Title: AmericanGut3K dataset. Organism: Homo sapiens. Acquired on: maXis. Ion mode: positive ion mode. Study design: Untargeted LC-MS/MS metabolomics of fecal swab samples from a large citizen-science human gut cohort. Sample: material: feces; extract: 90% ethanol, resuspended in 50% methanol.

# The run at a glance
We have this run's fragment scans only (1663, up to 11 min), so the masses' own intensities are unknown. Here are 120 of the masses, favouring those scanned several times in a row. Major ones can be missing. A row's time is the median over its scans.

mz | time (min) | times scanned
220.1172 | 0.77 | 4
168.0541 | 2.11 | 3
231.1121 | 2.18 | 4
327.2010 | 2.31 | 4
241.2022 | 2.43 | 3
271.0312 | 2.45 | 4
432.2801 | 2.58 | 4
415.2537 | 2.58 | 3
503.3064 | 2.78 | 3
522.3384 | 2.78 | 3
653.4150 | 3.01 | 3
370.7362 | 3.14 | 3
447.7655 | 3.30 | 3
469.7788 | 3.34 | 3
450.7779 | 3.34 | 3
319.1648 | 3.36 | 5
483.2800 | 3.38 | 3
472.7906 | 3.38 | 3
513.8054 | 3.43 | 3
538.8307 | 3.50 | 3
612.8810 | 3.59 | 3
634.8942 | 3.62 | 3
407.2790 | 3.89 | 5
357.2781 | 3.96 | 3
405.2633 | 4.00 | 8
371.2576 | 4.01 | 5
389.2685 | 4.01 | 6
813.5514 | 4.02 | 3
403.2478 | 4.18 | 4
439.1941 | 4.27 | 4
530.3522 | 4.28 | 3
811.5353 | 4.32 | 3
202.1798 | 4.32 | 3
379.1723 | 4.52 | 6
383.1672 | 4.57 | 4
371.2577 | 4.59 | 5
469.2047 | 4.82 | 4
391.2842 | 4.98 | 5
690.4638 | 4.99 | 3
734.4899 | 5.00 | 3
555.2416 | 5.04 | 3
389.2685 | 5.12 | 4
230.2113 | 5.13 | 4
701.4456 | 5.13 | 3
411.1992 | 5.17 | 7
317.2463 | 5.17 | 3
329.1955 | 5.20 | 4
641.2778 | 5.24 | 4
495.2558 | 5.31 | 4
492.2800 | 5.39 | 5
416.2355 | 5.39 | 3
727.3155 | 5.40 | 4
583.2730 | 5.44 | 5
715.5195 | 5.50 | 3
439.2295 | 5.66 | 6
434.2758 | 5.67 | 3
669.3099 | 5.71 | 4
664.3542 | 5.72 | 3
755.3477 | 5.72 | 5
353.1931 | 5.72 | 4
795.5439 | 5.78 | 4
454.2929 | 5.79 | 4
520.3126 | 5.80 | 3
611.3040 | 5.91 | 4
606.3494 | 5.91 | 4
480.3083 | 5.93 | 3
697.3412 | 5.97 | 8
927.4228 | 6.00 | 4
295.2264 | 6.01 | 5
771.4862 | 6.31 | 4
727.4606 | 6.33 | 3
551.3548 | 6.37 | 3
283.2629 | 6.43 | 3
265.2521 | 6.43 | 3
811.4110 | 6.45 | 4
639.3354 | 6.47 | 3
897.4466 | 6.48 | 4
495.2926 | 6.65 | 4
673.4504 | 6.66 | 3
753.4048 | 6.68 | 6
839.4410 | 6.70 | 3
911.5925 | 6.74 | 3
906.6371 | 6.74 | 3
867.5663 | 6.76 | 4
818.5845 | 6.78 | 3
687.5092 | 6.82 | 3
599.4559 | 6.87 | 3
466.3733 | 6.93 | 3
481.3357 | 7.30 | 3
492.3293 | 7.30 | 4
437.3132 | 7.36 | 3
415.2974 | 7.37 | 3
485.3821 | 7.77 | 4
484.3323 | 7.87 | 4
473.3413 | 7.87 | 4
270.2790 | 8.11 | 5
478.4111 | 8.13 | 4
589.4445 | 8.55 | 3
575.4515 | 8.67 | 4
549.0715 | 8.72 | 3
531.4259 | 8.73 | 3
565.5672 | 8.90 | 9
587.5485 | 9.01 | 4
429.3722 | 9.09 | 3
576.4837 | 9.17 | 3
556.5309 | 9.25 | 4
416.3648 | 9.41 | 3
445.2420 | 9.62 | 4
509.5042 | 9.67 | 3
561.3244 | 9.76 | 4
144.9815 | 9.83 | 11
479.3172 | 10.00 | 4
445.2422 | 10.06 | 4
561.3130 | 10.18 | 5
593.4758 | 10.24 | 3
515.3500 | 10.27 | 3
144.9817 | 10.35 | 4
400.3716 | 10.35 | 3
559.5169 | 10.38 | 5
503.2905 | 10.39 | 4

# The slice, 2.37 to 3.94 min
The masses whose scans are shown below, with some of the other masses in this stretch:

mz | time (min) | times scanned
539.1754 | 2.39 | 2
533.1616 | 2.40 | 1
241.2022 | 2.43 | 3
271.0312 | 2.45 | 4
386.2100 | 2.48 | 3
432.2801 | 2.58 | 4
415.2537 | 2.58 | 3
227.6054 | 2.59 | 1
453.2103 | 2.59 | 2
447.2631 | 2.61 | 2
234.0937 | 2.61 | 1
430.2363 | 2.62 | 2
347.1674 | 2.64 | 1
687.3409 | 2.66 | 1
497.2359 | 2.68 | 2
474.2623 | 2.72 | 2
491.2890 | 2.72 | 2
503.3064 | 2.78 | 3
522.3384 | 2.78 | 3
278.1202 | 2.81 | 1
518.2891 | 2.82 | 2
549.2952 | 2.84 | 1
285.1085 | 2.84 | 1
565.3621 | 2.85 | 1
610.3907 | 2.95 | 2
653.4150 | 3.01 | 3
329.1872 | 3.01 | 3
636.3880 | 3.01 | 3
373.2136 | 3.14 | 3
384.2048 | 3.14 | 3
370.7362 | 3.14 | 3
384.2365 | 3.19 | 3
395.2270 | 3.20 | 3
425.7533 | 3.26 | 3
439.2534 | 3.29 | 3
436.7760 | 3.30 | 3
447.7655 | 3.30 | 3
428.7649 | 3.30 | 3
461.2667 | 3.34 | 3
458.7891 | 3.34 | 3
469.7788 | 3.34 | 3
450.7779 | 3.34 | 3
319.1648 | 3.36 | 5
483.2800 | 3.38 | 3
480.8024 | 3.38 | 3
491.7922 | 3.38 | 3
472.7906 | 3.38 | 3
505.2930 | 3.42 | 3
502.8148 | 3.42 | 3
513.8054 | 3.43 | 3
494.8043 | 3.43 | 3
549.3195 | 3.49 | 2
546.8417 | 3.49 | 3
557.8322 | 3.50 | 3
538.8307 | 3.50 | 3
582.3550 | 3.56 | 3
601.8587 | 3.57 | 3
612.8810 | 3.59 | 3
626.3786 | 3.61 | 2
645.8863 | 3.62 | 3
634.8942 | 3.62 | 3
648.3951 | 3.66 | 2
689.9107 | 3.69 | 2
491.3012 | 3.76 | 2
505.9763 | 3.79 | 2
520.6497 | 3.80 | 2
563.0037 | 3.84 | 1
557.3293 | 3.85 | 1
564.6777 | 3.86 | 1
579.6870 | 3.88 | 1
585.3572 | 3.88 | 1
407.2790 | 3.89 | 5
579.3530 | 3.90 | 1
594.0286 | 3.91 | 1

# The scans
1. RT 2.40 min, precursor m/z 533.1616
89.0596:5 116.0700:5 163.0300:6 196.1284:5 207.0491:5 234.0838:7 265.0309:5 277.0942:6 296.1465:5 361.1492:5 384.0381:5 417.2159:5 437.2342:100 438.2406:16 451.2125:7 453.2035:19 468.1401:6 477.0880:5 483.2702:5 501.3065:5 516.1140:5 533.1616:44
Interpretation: Losses from the precursor: SO3 to 453.2035. Small ions: 116.0700 C5H10NO2+, 89.0596 C4H9O2+.

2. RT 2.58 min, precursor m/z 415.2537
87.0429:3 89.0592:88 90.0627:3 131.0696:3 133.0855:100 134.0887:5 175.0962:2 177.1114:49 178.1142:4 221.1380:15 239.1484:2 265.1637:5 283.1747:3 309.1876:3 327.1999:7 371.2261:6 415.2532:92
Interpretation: Neutral formula C18H38O10 ([M+H]+); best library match Nonaethylene glycol, SMILES OCCOCCOCCOCCOCCOCCOCCOCCOCCO. Class: Organic oxygen compounds / Organooxygen compounds.
Peak formulas, by exact mass:
87.0429 C4H7O2+
89.0592 C4H9O2+ (piece *CCOCCO)
131.0696 C6H11O3+
133.0855 C6H13O3+ (piece *CCOCCOCCO)
175.0962 C8H15O4+
177.1114 C8H17O4+ (piece *CCOCCOCCOCCO)
221.1380 C10H21O5+ (piece *CCOCCOCCOCCOCCO)
239.1484 C10H23O6+ (piece *OCCOCCOCCOCCOCCO)
265.1637 C12H25O6+ (piece *CCOCCOCCOCCOCCOCCO)
283.1747 C12H27O7+ (piece *OCCOCCOCCOCCOCCOCCO)
327.1999 C14H31O8+ (piece *OCCOCCOCCOCCOCCOCCOCCO)
371.2261 C16H35O9+ (C2H4O lost)
415.2532 C18H39O10+ (precursor)

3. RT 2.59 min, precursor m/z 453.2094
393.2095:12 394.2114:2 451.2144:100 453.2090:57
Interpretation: Appears at about the same time as scan 2, and together they fit one molecule, C18H38O10, as [M+H]+ there and [M+K]+ here. The ion is then C18H38KO10+.

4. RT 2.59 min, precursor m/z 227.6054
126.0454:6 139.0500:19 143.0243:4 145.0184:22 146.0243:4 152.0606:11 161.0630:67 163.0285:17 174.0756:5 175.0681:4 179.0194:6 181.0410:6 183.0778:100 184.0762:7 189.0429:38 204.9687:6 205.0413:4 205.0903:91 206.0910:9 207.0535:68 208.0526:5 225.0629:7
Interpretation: No confident match or formula.

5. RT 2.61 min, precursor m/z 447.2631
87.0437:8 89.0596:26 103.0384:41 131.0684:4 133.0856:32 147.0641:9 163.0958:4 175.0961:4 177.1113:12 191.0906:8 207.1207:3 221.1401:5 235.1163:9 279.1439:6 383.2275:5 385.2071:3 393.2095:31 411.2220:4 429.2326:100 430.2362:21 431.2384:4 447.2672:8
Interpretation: Small ions: 133.0856 C6H13O3+, 103.0384 C4H7O3+, 89.0596 C4H9O2+, 87.0437 C4H7O2+.

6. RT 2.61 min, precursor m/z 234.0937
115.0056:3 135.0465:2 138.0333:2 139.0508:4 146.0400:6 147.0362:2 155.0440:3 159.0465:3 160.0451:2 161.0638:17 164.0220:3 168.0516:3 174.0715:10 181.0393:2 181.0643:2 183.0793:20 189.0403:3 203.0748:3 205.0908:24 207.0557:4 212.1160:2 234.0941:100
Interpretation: Best ion formula, uncertain: C13H14NO3+. The selected precursor is its M+2 isotope peak.

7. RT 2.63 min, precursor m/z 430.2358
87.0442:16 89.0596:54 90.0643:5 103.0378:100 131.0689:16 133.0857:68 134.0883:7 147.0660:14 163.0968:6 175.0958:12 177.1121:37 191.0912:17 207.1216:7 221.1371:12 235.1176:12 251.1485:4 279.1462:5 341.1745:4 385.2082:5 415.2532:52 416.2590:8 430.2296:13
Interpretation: Small ions: 163.0968 C8H11N4+, 147.0660 C7H7N4+, 133.0857 C6H13O3+, 89.0596 C4H9O2+, 87.0442 C4H7O2+.

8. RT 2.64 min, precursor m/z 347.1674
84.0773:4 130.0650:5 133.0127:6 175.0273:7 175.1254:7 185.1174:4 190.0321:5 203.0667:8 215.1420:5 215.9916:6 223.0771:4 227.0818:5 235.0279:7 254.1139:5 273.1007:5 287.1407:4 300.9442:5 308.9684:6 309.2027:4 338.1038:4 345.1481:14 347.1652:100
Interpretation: Ion formula C14H28NaO8+; adduct and structure open. This ion alone may not settle the call.

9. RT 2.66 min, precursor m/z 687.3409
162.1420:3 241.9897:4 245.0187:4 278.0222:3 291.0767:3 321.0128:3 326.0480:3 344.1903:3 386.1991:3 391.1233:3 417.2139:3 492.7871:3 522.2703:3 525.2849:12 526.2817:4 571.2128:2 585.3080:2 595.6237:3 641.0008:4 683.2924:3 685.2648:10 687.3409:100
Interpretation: Best ion formula, uncertain: C28H56NaO17+. A better scan would help confirm this.

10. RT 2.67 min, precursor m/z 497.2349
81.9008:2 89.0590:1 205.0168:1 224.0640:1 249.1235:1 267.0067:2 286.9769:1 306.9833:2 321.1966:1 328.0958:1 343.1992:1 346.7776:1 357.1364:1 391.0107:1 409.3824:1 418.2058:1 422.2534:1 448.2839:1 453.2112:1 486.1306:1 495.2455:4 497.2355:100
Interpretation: Small ions: 89.0590 C4H9O2+.

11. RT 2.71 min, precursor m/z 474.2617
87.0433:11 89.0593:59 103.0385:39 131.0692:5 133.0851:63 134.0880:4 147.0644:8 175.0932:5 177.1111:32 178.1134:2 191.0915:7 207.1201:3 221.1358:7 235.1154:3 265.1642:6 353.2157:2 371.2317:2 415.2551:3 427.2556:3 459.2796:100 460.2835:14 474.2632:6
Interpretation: Small ions: 147.0644 C6H11O4+, 133.0851 C6H13O3+, 131.0692 C6H11O3+, 103.0385 C4H7O3+, 89.0593 C4H9O2+, 87.0433 C4H7O2+.

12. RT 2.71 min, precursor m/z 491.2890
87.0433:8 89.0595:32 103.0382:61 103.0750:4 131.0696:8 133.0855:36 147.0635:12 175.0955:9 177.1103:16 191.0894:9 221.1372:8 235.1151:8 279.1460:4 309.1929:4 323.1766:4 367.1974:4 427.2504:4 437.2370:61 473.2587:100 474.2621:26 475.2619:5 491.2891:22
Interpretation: Small ions: 133.0855 C6H13O3+, 131.0696 C6H11O3+, 103.0382 C4H7O3+, 89.0595 C4H9O2+, 87.0433 C4H7O2+.

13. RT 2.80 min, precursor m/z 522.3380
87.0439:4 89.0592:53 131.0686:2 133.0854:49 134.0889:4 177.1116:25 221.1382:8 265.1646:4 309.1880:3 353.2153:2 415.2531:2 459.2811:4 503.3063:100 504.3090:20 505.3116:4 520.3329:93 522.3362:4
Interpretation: Small ions: 133.0854 C6H13O3+, 89.0592 C4H9O2+.

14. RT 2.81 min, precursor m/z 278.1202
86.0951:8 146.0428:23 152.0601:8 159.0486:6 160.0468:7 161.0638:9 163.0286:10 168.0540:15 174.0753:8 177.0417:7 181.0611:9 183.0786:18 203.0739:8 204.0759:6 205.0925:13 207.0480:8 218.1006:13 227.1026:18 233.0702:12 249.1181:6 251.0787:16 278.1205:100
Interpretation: Not annotated.

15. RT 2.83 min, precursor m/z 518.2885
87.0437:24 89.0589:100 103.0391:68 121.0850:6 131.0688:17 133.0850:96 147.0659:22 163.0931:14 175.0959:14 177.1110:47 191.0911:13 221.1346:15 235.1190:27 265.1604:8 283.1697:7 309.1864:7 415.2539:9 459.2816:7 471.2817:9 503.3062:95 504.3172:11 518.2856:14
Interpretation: Small ions: 147.0659 C7H7N4+, 133.0850 C6H13O3+, 121.0850 C5H13O3+, 89.0589 C4H9O2+, 87.0437 C4H7O2+.

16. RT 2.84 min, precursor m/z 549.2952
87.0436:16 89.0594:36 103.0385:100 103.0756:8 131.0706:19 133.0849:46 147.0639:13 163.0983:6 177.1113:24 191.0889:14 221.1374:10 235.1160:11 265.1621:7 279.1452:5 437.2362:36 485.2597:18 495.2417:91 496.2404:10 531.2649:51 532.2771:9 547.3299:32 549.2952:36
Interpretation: Small ions: 133.0849 C6H13O3+, 103.0385 C4H7O3+, 89.0594 C4H9O2+, 87.0436 C4H7O2+.

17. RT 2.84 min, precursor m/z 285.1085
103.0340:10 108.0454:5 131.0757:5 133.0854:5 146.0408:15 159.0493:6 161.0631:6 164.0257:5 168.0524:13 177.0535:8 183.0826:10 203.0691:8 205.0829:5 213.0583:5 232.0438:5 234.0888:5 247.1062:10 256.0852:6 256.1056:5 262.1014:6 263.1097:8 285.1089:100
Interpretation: Best ion formula, uncertain: C15H18NaO4+. A better scan would help confirm this.

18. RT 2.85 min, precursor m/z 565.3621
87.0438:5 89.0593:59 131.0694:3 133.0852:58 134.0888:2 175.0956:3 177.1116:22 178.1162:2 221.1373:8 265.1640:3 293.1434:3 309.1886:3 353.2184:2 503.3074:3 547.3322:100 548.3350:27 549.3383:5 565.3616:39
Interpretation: Small ions: 133.0852 C6H13O3+, 89.0593 C4H9O2+, 87.0438 C4H7O2+.

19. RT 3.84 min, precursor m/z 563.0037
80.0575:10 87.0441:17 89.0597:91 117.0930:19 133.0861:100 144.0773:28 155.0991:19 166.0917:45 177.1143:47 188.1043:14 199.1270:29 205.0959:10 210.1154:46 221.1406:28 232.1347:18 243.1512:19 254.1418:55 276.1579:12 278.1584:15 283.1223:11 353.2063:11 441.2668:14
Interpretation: Small ions: 89.0597 C4H9O2+, 87.0441 C4H7O2+.

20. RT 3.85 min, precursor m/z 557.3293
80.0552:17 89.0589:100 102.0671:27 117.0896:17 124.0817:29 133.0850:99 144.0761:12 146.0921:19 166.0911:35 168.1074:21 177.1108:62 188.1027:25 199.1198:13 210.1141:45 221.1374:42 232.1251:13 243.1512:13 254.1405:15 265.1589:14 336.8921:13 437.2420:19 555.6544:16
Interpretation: Small ions: 146.0921 C5H12N3O2+, 144.0761 C5H10N3O2+, 133.0850 C6H13O3+, 89.0589 C4H9O2+.

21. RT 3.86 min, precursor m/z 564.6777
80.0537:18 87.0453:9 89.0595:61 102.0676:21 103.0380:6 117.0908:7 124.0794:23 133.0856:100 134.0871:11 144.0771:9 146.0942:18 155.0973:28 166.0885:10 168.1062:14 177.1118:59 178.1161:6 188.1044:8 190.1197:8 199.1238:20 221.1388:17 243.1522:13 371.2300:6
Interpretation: Small ions: 133.0856 C6H13O3+, 117.0908 C6H13O2+, 103.0380 C4H7O3+, 89.0595 C4H9O2+.

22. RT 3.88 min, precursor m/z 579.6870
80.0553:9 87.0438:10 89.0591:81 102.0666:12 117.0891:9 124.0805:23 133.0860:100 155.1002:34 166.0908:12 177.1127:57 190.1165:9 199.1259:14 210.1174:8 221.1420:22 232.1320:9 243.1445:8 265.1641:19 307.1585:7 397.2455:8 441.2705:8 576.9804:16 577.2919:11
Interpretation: Small ions: 89.0591 C4H9O2+, 87.0438 C4H7O2+.

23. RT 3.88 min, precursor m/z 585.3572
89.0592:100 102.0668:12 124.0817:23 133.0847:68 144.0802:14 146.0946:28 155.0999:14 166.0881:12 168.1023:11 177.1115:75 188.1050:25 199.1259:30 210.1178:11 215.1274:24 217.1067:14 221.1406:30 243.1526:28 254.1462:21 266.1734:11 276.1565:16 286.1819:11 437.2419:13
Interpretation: Small ions: 144.0802 C10H10N+, 89.0592 C4H9O2+.

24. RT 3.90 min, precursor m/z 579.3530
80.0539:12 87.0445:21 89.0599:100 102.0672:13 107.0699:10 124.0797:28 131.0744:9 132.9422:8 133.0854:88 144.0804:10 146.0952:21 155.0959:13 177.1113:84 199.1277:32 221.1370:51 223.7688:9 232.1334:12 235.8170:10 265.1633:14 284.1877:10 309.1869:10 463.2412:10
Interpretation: Best ion formula, uncertain: C32H51O9+. A better scan would help confirm this. (p = 0.86).
Peak formulas, by exact mass:
87.0445 C4H7O2+
107.0699 C4H11O3+
265.1633 C12H25O6+

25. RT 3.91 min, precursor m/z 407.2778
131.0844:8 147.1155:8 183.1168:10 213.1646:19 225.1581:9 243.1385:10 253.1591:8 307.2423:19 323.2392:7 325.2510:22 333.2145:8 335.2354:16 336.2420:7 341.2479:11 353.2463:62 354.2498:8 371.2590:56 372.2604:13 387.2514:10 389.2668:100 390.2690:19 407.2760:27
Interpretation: Ion formula C24H39O5+; adduct and structure open. A better scan would help confirm this. (p = 0.97).
Possible structures for C24H38O5 [M+H]+ (probability):
0.09 3-alpha-7-beta-12-keto, CC(CCC(=O)O)C1CCC2C3C(O)CC4CC(O)CCC4(C)C3CC(=O)C12C
0.03 7-Ketodeoxycholic acid, CC(CCC(=O)O)C1CCC2C3C(=O)CC4CC(O)CCC4(C)C3CC(O)C12C
0.88 something else
Peak formulas, by exact mass:
131.0844 C10H11+
147.1155 C11H15+
183.1168 C14H15+
325.2510 C23H33O+
335.2354 C24H31O+
353.2463 C24H33O2+ (3 H2O lost)
389.2668 C24H37O4+ (H2O lost)
407.2760 C24H39O5+ (precursor)

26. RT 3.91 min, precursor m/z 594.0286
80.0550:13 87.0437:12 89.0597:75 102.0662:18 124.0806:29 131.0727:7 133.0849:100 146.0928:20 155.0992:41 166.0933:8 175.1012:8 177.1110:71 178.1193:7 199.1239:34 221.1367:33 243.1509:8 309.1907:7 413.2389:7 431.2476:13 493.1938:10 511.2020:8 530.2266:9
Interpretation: Best ion formula, uncertain: C25H20BrF3N3O4S+. This ion alone may not settle the call. (p = 0.55).
Peak formulas, by exact mass:
87.0437 C4H7O2+
102.0662 C3H8N3O+

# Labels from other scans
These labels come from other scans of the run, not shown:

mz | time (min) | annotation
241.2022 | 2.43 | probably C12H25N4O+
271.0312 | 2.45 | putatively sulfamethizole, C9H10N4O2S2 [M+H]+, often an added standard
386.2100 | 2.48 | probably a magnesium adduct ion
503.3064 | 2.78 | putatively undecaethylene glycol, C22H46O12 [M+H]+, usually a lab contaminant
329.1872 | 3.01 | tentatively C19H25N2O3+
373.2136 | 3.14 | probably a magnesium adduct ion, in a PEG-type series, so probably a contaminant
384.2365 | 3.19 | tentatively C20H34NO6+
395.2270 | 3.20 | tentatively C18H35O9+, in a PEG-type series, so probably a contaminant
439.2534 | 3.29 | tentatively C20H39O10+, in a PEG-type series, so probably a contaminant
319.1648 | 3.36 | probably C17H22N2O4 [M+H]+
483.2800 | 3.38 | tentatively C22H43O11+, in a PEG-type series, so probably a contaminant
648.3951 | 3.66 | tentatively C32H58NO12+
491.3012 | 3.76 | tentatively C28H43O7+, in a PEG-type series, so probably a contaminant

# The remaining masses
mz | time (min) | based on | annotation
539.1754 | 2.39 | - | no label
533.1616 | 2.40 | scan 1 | no label
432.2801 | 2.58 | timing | probably [M+NH4]+ of the molecule that gives 415.2537 (putatively Nonaethylene glycol), usually a lab contaminant
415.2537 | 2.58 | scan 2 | putatively Nonaethylene glycol, C18H38O10 [M+H]+, usually a lab contaminant
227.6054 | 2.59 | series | probably an ethoxylated polymer, in a series with steps of C2H4O
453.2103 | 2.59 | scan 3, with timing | probably [M+K]+ of the molecule that gives 415.2537 (putatively Nonaethylene glycol), usually a lab contaminant
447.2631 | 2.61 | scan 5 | no label
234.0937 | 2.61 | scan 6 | perhaps an isotope peak of C13H14NO3+, in a PEG-type series, so probably a contaminant
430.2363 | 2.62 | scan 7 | no label
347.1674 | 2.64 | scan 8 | probably C14H28NaO8+, in a PEG-type series, so probably a contaminant
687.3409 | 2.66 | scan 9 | tentatively C28H56NaO17+
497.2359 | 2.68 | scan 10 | no label
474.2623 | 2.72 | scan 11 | no label
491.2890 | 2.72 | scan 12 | no label
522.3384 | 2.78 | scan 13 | no label
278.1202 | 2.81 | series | probably an ethoxylated polymer, in a series with steps of C2H4O
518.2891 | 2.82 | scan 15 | no label
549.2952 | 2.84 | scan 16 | no label
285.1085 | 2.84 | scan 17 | tentatively C15H18NaO4+
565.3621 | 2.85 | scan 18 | no label
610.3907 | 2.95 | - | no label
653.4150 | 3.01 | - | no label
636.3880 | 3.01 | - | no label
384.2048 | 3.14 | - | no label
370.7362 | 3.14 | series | probably an ethoxylated polymer, in a series with steps of C2H4O
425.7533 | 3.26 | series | probably an ethoxylated polymer, in a series with steps of C2H4O
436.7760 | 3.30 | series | probably an ethoxylated polymer, in a series with steps of C2H4O
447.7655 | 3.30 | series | probably an ethoxylated polymer, in a series with steps of C2H4O
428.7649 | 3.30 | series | probably an ethoxylated polymer, in a series with steps of C2H4O
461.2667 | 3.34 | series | probably an ethoxylated polymer, in a series with steps of C2H4O
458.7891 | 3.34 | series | probably an ethoxylated polymer, in a series with steps of C2H4O
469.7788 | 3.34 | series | probably an ethoxylated polymer, in a series with steps of C2H4O
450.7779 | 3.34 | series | probably an ethoxylated polymer, in a series with steps of C2H4O
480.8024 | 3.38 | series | probably an ethoxylated polymer, in a series with steps of C2H4O
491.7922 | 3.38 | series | probably an ethoxylated polymer, in a series with steps of C2H4O
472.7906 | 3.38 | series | probably an ethoxylated polymer, in a series with steps of C2H4O
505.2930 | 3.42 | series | probably an ethoxylated polymer, in a series with steps of C2H4O
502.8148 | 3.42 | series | probably an ethoxylated polymer, in a series with steps of C2H4O
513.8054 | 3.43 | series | probably an ethoxylated polymer, in a series with steps of C2H4O
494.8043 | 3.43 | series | probably an ethoxylated polymer, in a series with steps of C2H4O
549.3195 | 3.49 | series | probably an ethoxylated polymer, in a series with steps of C2H4O
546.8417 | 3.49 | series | probably an ethoxylated polymer, in a series with steps of C2H4O
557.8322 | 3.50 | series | probably an ethoxylated polymer, in a series with steps of C2H4O
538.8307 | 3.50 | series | probably an ethoxylated polymer, in a series with steps of C2H4O
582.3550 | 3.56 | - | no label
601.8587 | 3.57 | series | probably an ethoxylated polymer, in a series with steps of C2H4O
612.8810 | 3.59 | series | probably an ethoxylated polymer, in a series with steps of C2H4O
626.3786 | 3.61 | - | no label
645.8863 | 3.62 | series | probably an ethoxylated polymer, in a series with steps of C2H4O
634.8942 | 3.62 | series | probably an ethoxylated polymer, in a series with steps of C2H4O
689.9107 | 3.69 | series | probably an ethoxylated polymer, in a series with steps of C2H4O
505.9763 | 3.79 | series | probably an ethoxylated polymer, in a series with steps of C2H4O
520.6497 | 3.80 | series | probably an ethoxylated polymer, in a series with steps of C2H4O
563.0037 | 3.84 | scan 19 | no label
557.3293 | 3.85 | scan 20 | no label
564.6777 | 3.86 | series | probably an ethoxylated polymer, in a series with steps of C2H4O
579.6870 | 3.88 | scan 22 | no label
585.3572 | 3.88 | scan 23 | no label
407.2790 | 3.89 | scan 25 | probably C24H39O5+
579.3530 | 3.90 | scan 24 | tentatively C32H51O9+, in a PEG-type series, so probably a contaminant
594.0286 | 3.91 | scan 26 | tentatively C25H20BrF3N3O4S+

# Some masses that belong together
- At 2.58 min, 3 masses probably come from one molecule, putatively Nonaethylene glycol (C18H38O10), usually a lab contaminant: 415.2537 [M+H]+, 432.2801 [M+NH4]+ and 453.2103 [M+K]+.